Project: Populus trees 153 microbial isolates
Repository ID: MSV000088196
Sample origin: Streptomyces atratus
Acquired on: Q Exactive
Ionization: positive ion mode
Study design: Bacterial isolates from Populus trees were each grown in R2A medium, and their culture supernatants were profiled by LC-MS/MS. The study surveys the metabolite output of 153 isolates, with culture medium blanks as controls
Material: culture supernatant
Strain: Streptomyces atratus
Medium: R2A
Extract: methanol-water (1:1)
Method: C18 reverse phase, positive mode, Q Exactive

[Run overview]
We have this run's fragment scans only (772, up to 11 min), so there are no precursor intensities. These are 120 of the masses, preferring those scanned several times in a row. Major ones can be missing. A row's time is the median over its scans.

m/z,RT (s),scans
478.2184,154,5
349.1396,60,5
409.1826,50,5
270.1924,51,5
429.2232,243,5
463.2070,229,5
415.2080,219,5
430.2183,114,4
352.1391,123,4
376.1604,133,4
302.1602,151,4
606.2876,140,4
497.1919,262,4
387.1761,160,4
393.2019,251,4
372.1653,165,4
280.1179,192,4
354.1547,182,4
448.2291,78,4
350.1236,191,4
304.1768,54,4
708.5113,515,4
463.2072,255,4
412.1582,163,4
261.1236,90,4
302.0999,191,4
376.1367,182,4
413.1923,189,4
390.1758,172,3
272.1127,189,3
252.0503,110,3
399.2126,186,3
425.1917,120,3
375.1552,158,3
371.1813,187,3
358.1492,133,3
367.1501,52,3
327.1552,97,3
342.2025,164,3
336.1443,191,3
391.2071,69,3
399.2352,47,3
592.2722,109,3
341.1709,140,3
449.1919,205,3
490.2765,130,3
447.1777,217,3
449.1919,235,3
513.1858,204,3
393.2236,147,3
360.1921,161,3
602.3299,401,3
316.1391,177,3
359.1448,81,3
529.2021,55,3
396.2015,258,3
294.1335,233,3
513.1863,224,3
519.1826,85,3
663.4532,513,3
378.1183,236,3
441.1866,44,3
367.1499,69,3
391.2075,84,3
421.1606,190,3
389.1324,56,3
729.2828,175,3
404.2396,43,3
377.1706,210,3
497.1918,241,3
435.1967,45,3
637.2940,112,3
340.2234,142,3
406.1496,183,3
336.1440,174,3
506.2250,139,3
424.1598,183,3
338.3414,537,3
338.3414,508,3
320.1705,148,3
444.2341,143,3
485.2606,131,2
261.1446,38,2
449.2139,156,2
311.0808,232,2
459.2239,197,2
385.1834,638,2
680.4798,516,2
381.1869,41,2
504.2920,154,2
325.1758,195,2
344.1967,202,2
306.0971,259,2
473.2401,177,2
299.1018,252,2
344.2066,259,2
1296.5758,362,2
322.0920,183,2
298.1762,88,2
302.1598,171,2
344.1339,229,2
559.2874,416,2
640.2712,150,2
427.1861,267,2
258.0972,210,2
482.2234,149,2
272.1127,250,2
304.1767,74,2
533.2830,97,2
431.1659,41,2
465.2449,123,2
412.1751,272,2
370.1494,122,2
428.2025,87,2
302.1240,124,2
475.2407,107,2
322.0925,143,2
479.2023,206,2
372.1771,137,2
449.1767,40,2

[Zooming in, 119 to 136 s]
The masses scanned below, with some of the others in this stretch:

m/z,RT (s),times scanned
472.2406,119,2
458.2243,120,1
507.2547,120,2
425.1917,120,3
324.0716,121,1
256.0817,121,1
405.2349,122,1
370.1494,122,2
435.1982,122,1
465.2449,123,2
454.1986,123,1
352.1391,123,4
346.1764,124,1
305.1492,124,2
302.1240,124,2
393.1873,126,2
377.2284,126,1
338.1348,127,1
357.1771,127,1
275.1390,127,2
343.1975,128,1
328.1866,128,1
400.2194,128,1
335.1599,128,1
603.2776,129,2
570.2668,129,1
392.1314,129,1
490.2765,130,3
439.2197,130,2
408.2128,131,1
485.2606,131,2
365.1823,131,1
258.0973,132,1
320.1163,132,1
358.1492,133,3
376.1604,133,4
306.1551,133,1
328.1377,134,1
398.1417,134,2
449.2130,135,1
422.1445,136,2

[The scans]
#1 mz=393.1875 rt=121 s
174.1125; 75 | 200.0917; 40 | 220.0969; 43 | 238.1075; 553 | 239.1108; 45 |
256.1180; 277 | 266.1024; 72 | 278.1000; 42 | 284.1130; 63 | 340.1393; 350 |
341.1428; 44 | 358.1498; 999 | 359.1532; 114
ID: Best ion formula, uncertain: C16H29N2O9+. This ion alone may not settle the call. Confidence 0.78.
Annotated peaks: m/z 174.1125 C8H16NO3+; m/z 200.0917 C9H14NO4+; m/z 256.1180 C12H18NO5+; m/z 266.1024 C13H16NO5+; m/z 284.1130 C13H18NO6+; m/z 340.1393 C16H22NO7+; m/z 358.1498 C16H24NO8+

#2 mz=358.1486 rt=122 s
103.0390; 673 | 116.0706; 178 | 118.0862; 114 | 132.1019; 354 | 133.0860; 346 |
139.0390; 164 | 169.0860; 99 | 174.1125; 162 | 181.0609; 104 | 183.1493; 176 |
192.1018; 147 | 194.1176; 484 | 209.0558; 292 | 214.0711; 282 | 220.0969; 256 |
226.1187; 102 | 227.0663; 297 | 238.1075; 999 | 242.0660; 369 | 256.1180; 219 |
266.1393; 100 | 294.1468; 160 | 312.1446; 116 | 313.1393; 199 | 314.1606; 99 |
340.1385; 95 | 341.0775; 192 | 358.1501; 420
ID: Best ion formula, uncertain: C16H24NO8+. Confidence 0.64.
Annotated peaks: m/z 103.0390 C4H7O3+; m/z 116.0706 C5H10NO2+; m/z 118.0862 C5H12NO2+; m/z 132.1019 C6H14NO2+; m/z 133.0860 C6H13O3+; m/z 139.0390 C7H7O3+; m/z 169.0860 C9H13O3+; m/z 174.1125 C8H16NO3+; m/z 192.1018 C11H14NO2+; m/z 194.1176 C11H16NO2+; m/z 214.0711 C9H12NO5+; m/z 220.0969 C12H14NO3+; m/z 238.1075 C12H16NO4+; m/z 242.0660 C10H12NO6+; m/z 256.1180 C12H18NO5+; m/z 266.1393 C14H20NO4+; m/z 312.1446 C15H22NO6+; m/z 314.1606 C15H24NO6+; m/z 340.1385 C16H22NO7+; m/z 358.1501 precursor

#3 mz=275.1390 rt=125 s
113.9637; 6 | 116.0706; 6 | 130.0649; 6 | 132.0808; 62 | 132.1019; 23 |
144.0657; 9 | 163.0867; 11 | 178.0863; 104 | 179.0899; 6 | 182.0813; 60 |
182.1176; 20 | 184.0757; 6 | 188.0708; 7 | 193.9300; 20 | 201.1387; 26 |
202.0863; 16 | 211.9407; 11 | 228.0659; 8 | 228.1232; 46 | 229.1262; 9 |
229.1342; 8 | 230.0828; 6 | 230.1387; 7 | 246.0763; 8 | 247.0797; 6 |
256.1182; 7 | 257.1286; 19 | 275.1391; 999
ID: Best ion formula, uncertain: C15H19N2O3+. A better scan would help confirm this. Confidence 0.81.
Annotated peaks: m/z 116.0706 C5H10NO2+; m/z 130.0649 C9H8N+; m/z 132.0808 C9H10N+; m/z 132.1019 C6H14NO2+; m/z 144.0657 C6H10NO3+; m/z 163.0867 C9H11N2O+; m/z 178.0863 C10H12NO2+; m/z 182.0813 C9H12NO3+; m/z 182.1176 C10H16NO2+; m/z 184.0757 C12H10NO+; m/z 188.0708 C11H10NO2+; m/z 201.1387 C13H17N2+; m/z 202.0863 C12H12NO2+; m/z 229.1342 C14H17N2O+; m/z 257.1286 C15H17N2O2+; m/z 275.1391 precursor

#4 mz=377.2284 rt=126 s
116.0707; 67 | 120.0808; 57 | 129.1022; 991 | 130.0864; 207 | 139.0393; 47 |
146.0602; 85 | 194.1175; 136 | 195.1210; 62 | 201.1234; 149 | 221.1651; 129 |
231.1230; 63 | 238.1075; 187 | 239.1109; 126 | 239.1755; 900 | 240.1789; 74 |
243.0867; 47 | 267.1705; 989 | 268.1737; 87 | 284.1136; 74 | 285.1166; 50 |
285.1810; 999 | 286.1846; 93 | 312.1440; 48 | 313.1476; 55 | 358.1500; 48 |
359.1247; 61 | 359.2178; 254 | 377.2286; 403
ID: C17H33N2O7+; most likely C17H32N2O7 as [M+H]+. No structure assigned. Confidence 0.86.
Annotated peaks: m/z 116.0707 C5H10NO2+; m/z 120.0808 C8H10N+; m/z 129.1022 C6H13N2O+; m/z 130.0864 C6H12NO2+; m/z 139.0393 C7H7O3+; m/z 146.0602 C9H8NO+; m/z 194.1175 C11H16NO2+; m/z 201.1234 C9H17N2O3+; m/z 231.1230 C11H19O5+; m/z 239.1755 C13H23N2O2+; m/z 267.1705 C14H23N2O3+; m/z 285.1810 C14H25N2O4+; m/z 359.2178 C17H31N2O6+; m/z 377.2286 precursor

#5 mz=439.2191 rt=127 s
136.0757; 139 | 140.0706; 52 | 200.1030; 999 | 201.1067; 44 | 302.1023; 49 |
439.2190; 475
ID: Fragments with one fitting formula: 140.0706 C7H10NO2+, 136.0757 C8H10NO+.

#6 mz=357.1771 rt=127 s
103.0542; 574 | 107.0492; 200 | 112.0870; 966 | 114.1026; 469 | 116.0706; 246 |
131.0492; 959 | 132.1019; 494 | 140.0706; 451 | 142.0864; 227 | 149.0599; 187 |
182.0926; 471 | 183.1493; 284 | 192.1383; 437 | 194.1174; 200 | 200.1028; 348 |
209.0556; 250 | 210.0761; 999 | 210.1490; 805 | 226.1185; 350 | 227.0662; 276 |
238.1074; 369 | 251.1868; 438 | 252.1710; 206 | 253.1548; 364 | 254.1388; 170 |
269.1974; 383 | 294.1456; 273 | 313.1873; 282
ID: C15H25N4O6+; most likely C15H24N4O6 as [M+H]+. No structure assigned. A better scan would help confirm this. Confidence 0.82.
Annotated peaks: m/z 103.0542 C8H7+; m/z 107.0492 C7H7O+; m/z 112.0870 C5H10N3+; m/z 114.1026 C5H12N3+; m/z 116.0706 C5H10NO2+; m/z 131.0492 C9H7O+; m/z 132.1019 C6H14NO2+; m/z 140.0706 C7H10NO2+; m/z 142.0864 C7H12NO2+; m/z 149.0599 C9H9O2+; m/z 182.0926 C8H12N3O2+; m/z 183.1493 C10H19N2O+; m/z 192.1383 C12H18NO+; m/z 194.1174 C11H16NO2+; m/z 200.1028 C8H14N3O3+; m/z 209.0556 C9H9N2O4+; m/z 210.0761 C10H12NO4+; m/z 210.1490 C12H20NO2+; m/z 226.1185 C10H16N3O3+; m/z 227.0662 C9H11N2O5+; m/z 238.1074 C12H16NO4+; m/z 251.1868 C13H23N4O+; m/z 252.1710 C13H22N3O2+; m/z 253.1548 C13H21N2O3+; m/z 254.1388 C13H20NO4+; m/z 269.1974 C13H25N4O2+; m/z 294.1456 C14H20N3O4+; m/z 313.1873 C14H25N4O4+

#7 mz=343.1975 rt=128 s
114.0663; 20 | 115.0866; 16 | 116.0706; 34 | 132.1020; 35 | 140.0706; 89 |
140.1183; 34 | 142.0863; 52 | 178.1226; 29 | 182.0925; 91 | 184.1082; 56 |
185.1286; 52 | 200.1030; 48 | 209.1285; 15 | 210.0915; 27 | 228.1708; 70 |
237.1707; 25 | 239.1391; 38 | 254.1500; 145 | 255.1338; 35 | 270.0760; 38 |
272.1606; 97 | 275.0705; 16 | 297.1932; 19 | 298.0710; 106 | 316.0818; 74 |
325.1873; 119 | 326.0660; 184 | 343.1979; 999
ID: Best ion formula, uncertain: C15H27N4O5+. A better scan would help confirm this. Confidence 0.84.
Annotated peaks: m/z 114.0663 C4H8N3O+; m/z 115.0866 C5H11N2O+; m/z 116.0706 C5H10NO2+; m/z 132.1020 C6H14NO2+; m/z 140.0706 C7H10NO2+; m/z 140.1183 C7H14N3+; m/z 142.0863 C7H12NO2+; m/z 178.1226 C11H16NO+; m/z 182.0925 C8H12N3O2+; m/z 184.1082 C8H14N3O2+; m/z 185.1286 C9H17N2O2+; m/z 200.1030 C8H14N3O3+; m/z 209.1285 C11H17N2O2+; m/z 210.0915 C14H12NO+; m/z 228.1708 C11H22N3O2+; m/z 239.1391 C12H19N2O3+; m/z 254.1500 C12H20N3O3+; m/z 255.1338 C12H19N2O4+; m/z 272.1606 C12H22N3O4+; m/z 297.1932 C14H25N4O3+; m/z 325.1873 C15H25N4O4+; m/z 343.1979 precursor

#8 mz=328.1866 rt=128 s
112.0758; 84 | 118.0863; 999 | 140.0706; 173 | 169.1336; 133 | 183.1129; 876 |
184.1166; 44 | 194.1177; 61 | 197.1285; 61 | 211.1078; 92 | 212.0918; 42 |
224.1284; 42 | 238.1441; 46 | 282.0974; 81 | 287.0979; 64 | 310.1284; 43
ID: C15H26N3O5+; most likely C15H25N3O5 as [M+H]+. No structure assigned. Confidence 0.96.
Annotated peaks: m/z 112.0758 C6H10NO+; m/z 118.0863 C5H12NO2+; m/z 140.0706 C7H10NO2+; m/z 169.1336 C9H17N2O+; m/z 183.1129 C9H15N2O2+; m/z 194.1177 C11H16NO2+; m/z 197.1285 C10H17N2O2+; m/z 211.1078 C10H15N2O3+; m/z 212.0918 C10H14NO4+; m/z 224.1284 C12H18NO3+; m/z 238.1441 C13H20NO3+

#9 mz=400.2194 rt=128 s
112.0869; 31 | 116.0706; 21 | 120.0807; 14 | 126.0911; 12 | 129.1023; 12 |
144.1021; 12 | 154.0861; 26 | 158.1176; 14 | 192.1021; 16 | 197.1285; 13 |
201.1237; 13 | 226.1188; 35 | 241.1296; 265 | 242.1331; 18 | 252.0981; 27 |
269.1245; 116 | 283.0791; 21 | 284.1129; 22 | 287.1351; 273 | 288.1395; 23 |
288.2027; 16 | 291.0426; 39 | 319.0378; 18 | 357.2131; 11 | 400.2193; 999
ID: Best ion formula, uncertain: C17H30N5O6+. This ion alone may not settle the call. Confidence 0.73.
Annotated peaks: m/z 112.0869 C5H10N3+; m/z 116.0706 C5H10NO2+; m/z 120.0807 C8H10N+; m/z 126.0911 C7H12NO+; m/z 129.1023 C6H13N2O+; m/z 144.1021 C7H14NO2+; m/z 154.0861 C8H12NO2+; m/z 158.1176 C8H16NO2+; m/z 192.1021 C11H14NO2+; m/z 197.1285 C10H17N2O2+; m/z 201.1237 C9H17N2O3+; m/z 226.1188 C10H16N3O3+; m/z 241.1296 C10H17N4O3+; m/z 252.0981 C11H14N3O4+; m/z 269.1245 C11H17N4O4+; m/z 284.1129 C13H18NO6+; m/z 287.1351 C11H19N4O5+; m/z 288.2027 C12H26N5O3+; m/z 357.2131 C16H29N4O5+; m/z 400.2193 precursor

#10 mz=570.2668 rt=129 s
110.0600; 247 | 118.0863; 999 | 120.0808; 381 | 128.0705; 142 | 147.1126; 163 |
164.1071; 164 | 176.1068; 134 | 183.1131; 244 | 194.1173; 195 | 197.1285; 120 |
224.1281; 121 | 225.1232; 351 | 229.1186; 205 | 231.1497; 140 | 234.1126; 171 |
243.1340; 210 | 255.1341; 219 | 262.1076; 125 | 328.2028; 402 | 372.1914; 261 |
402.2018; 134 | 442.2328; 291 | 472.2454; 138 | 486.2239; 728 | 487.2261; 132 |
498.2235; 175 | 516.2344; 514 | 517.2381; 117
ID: Losses from the precursor: 3 H2O to 516.2344. Fragments with one fitting formula: 164.1071 C10H14NO+, 147.1126 C6H15N2O2+, 128.0705 C6H10NO2+, 120.0808 C8H10N+, 118.0863 C5H12NO2+, 110.0600 C6H8NO+. Often a marker: 120.0808 (phenylalanine immonium); isomers are possible. Candidate ion formulas, none certain: C26H40N3O11+ 0.33.

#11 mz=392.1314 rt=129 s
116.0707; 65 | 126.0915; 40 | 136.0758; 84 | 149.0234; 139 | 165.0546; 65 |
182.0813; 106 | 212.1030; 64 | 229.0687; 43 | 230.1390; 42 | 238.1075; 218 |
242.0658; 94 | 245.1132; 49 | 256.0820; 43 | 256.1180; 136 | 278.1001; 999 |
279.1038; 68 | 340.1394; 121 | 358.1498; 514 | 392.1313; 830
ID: C17H23NNaO8+; most likely C17H23NO8 as [M+Na]+. No structure assigned. This ion alone may not settle the call. Confidence 0.91.
Annotated peaks: m/z 116.0707 C5H10NO2+; m/z 126.0915 C7H12NO+; m/z 136.0758 C8H10NO+; m/z 149.0234 C8H5O3+; m/z 165.0546 C9H9O3+; m/z 182.0813 C9H12NO3+; m/z 229.0687 C8H14NaO6+; m/z 230.1390 C11H20NO4+; m/z 238.1075 C12H16NO4+; m/z 242.0658 C10H12NO6+; m/z 256.0820 C11H14NO6+; m/z 256.1180 C12H18NO5+; m/z 278.1001 C12H17NNaO5+; m/z 340.1394 C16H22NO7+; m/z 392.1313 precursor

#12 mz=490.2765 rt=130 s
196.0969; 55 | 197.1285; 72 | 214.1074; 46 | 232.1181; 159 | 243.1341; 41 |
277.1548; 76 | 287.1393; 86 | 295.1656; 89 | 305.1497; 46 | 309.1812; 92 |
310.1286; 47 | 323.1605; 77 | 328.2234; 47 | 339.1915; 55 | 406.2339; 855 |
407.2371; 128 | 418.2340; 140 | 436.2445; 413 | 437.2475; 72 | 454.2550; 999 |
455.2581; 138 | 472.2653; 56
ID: Best ion formula, uncertain: C22H40N3O9+. A better scan would help confirm this. Confidence 0.70.
Annotated peaks: m/z 196.0969 C10H14NO3+; m/z 197.1285 C10H17N2O2+; m/z 214.1074 C10H16NO4+; m/z 232.1181 C10H18NO5+; m/z 243.1341 C11H19N2O4+; m/z 295.1656 C15H23N2O4+; m/z 309.1812 C16H25N2O4+; m/z 328.2234 C16H30N3O4+; m/z 339.1915 C17H27N2O5+; m/z 406.2339 C21H32N3O5+; m/z 418.2340 C22H32N3O5+; m/z 436.2445 C22H34N3O6+; m/z 454.2550 C22H36N3O7+; m/z 472.2653 C22H38N3O8+

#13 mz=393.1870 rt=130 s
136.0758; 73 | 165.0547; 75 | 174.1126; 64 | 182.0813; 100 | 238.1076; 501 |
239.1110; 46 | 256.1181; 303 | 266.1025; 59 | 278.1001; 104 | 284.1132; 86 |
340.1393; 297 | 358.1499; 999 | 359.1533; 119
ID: Composition C16H29N2O9+; not identified further. This ion alone may not settle the call. Confidence 0.95.
Annotated peaks: m/z 136.0758 C8H10NO+; m/z 165.0547 C9H9O3+; m/z 174.1126 C8H16NO3+; m/z 182.0813 C9H12NO3+; m/z 256.1181 C12H18NO5+; m/z 266.1025 C13H16NO5+; m/z 284.1132 C13H18NO6+; m/z 340.1393 C16H22NO7+; m/z 358.1499 C16H24NO8+

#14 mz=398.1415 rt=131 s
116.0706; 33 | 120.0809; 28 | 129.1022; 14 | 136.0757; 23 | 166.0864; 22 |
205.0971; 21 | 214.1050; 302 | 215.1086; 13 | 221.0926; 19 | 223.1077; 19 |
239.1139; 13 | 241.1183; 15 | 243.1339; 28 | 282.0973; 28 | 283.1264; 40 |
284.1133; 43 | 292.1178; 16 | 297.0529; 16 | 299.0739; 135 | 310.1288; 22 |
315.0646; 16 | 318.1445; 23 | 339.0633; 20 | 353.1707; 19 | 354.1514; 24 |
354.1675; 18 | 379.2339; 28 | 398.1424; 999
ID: Best ion formula, uncertain: C16H25NNaO9+. A better scan would help confirm this. Confidence 0.68.
Annotated peaks: m/z 116.0706 C5H10NO2+; m/z 120.0809 C8H10N+; m/z 136.0757 C8H10NO+; m/z 166.0864 C9H12NO2+; m/z 214.1050 C8H17NNaO4+; m/z 282.0973 C13H16NO6+; m/z 284.1133 C13H18NO6+; m/z 292.1178 C15H18NO5+; m/z 299.0739 C11H16NaO8+; m/z 310.1288 C15H20NO6+; m/z 354.1514 C15H25NNaO7+; m/z 398.1424 precursor

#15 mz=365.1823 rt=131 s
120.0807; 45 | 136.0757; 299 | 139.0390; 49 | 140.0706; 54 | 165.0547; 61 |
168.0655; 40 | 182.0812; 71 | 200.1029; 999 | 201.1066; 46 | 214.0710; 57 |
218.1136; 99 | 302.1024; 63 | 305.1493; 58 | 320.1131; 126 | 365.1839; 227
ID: Best ion formula, uncertain: C17H25N4O5+. Confidence 0.72.
Annotated peaks: m/z 120.0807 C8H10N+; m/z 136.0757 C8H10NO+; m/z 139.0390 C7H7O3+; m/z 140.0706 C7H10NO2+; m/z 165.0547 C9H9O3+; m/z 168.0655 C8H10NO3+; m/z 182.0812 C9H12NO3+; m/z 200.1029 C8H14N3O3+; m/z 214.0710 C9H12NO5+; m/z 218.1136 C8H16N3O4+; m/z 305.1493 C16H21N2O4+; m/z 365.1839 precursor

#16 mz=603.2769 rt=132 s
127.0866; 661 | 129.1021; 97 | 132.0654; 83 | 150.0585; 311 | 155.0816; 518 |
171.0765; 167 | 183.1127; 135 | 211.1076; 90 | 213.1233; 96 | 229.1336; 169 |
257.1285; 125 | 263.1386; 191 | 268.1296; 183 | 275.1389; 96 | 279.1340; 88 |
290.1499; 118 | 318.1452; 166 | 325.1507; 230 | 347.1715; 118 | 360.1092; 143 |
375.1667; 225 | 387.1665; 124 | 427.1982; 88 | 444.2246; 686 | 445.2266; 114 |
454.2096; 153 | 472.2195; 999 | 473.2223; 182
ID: C28H39N6O9+; most likely C28H38N6O9 as [M+H]+. No structure assigned. Confidence 0.95.
Annotated peaks: m/z 127.0866 C6H11N2O+; m/z 129.1021 C6H13N2O+; m/z 132.0654 C5H10NO3+; m/z 155.0816 C7H11N2O2+; m/z 171.0765 C7H11N2O3+; m/z 183.1127 C9H15N2O2+; m/z 211.1076 C10H15N2O3+; m/z 213.1233 C10H17N2O3+; m/z 229.1336 C14H17N2O+; m/z 257.1285 C15H17N2O2+; m/z 263.1386 C14H19N2O3+; m/z 268.1296 C12H18N3O4+; m/z 275.1389 C15H19N2O3+; m/z 279.1340 C14H19N2O4+; m/z 290.1499 C15H20N3O3+; m/z 318.1452 C16H20N3O4+; m/z 360.1092 C18H18NO7+; m/z 454.2096 C23H28N5O5+; m/z 472.2195 C23H30N5O6+
Possible structures for C28H38N6O9 [M+H]+ (probability): 0.17 NCC(=O)N1CCCC1C(=O)N1CC(O)CC1C(=O)NCC(=O)NC(Cc1ccccc1)C(=O)N1CC(O)CC1C(=O)O (in silico); 0.03 NCC(=O)N1CCCC1C(=O)NC(Cc1ccc(O)cc1)C(=O)NCC(=O)N1CCCC1C(=O)N1CC(O)CC1C(=O)O; 0.80 something else

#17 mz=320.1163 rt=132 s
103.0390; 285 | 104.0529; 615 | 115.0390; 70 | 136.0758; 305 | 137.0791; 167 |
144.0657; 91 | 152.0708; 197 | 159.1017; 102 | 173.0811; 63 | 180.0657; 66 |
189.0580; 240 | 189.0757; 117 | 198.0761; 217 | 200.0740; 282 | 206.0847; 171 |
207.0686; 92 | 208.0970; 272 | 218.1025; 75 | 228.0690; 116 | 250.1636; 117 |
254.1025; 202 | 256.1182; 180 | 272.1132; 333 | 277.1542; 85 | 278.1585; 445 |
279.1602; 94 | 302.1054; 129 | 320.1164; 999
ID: Losses from the precursor: H2O to 302.1054, CH4S to 272.1132. Fragments with one fitting formula: 173.0811 C8H13O4+, 159.1017 C8H15O3+, 152.0708 C8H10NO2+, 144.0657 C6H10NO3+, 136.0758 C8H10NO+, 115.0390 C5H7O3+, 103.0390 C4H7O3+. Often a marker: 136.0758 (tyrosine immonium); isomers are possible.

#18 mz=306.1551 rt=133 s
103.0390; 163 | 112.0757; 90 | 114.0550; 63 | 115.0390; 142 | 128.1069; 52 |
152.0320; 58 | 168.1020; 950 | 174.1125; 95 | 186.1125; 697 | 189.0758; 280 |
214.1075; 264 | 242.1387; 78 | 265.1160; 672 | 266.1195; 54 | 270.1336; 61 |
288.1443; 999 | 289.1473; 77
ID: C13H24NO7+; most likely C13H23NO7 as [M+H]+. No structure assigned. Confidence 0.99.
Annotated peaks: m/z 103.0390 C4H7O3+; m/z 112.0757 C6H10NO+; m/z 114.0550 C5H8NO2+; m/z 115.0390 C5H7O3+; m/z 128.1069 C7H14NO+; m/z 168.1020 C9H14NO2+; m/z 174.1125 C8H16NO3+; m/z 186.1125 C9H16NO3+; m/z 189.0758 C8H13O5+; m/z 214.1075 C10H16NO4+; m/z 242.1387 C12H20NO4+; m/z 270.1336 C13H20NO5+; m/z 288.1443 C13H22NO6+

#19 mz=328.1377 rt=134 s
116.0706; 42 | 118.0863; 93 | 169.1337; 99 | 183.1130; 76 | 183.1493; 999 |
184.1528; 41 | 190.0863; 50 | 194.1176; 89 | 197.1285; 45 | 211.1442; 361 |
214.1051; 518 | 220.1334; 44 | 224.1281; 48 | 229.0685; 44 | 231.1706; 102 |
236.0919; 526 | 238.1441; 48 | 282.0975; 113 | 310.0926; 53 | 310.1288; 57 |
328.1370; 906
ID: Comes out with scan 18, and together they fit one molecule, C13H23NO7, as [M+H]+ there and [M+Na]+ here. The ion is then C13H23NNaO7+.

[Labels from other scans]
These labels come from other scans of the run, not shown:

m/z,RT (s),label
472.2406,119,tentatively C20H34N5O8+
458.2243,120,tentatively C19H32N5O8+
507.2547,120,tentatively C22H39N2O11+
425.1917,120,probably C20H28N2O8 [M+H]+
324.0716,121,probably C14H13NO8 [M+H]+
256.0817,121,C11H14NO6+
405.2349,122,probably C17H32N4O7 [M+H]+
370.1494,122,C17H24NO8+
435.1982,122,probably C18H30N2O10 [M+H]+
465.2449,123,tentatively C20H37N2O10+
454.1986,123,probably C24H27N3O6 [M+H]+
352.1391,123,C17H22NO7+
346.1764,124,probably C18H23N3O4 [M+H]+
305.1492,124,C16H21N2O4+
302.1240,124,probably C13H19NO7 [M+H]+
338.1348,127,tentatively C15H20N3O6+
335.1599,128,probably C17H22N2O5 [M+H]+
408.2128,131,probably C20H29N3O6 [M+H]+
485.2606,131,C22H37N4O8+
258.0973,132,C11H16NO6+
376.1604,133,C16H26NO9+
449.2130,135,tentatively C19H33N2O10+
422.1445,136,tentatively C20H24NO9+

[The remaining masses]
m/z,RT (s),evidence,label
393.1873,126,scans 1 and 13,tentatively C16H29N2O9+
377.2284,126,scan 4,probably C17H32N2O7 [M+H]+
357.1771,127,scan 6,probably C15H24N4O6 [M+H]+
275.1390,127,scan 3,tentatively C15H19N2O3+
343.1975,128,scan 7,tentatively C15H27N4O5+
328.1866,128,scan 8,probably C15H25N3O5 [M+H]+
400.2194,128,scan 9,tentatively C17H30N5O6+
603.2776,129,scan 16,probably C28H38N6O9 [M+H]+
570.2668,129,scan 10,unlabelled
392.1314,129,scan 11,probably C17H23NO8 [M+Na]+
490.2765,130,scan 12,tentatively C22H40N3O9+
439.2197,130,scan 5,unlabelled
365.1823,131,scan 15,tentatively C17H25N4O5+
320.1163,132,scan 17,unlabelled
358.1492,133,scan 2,tentatively C16H24NO8+
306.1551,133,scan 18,probably C13H23NO7 [M+H]+
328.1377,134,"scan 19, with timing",probably [M+Na]+ of the molecule that gives 306.1551 (C13H23NO7)
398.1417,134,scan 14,tentatively C16H25NNaO9+

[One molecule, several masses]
- At 133 s, 2 masses probably come from one molecule, C13H23NO7: 306.1551 [M+H]+ and 328.1377 [M+Na]+.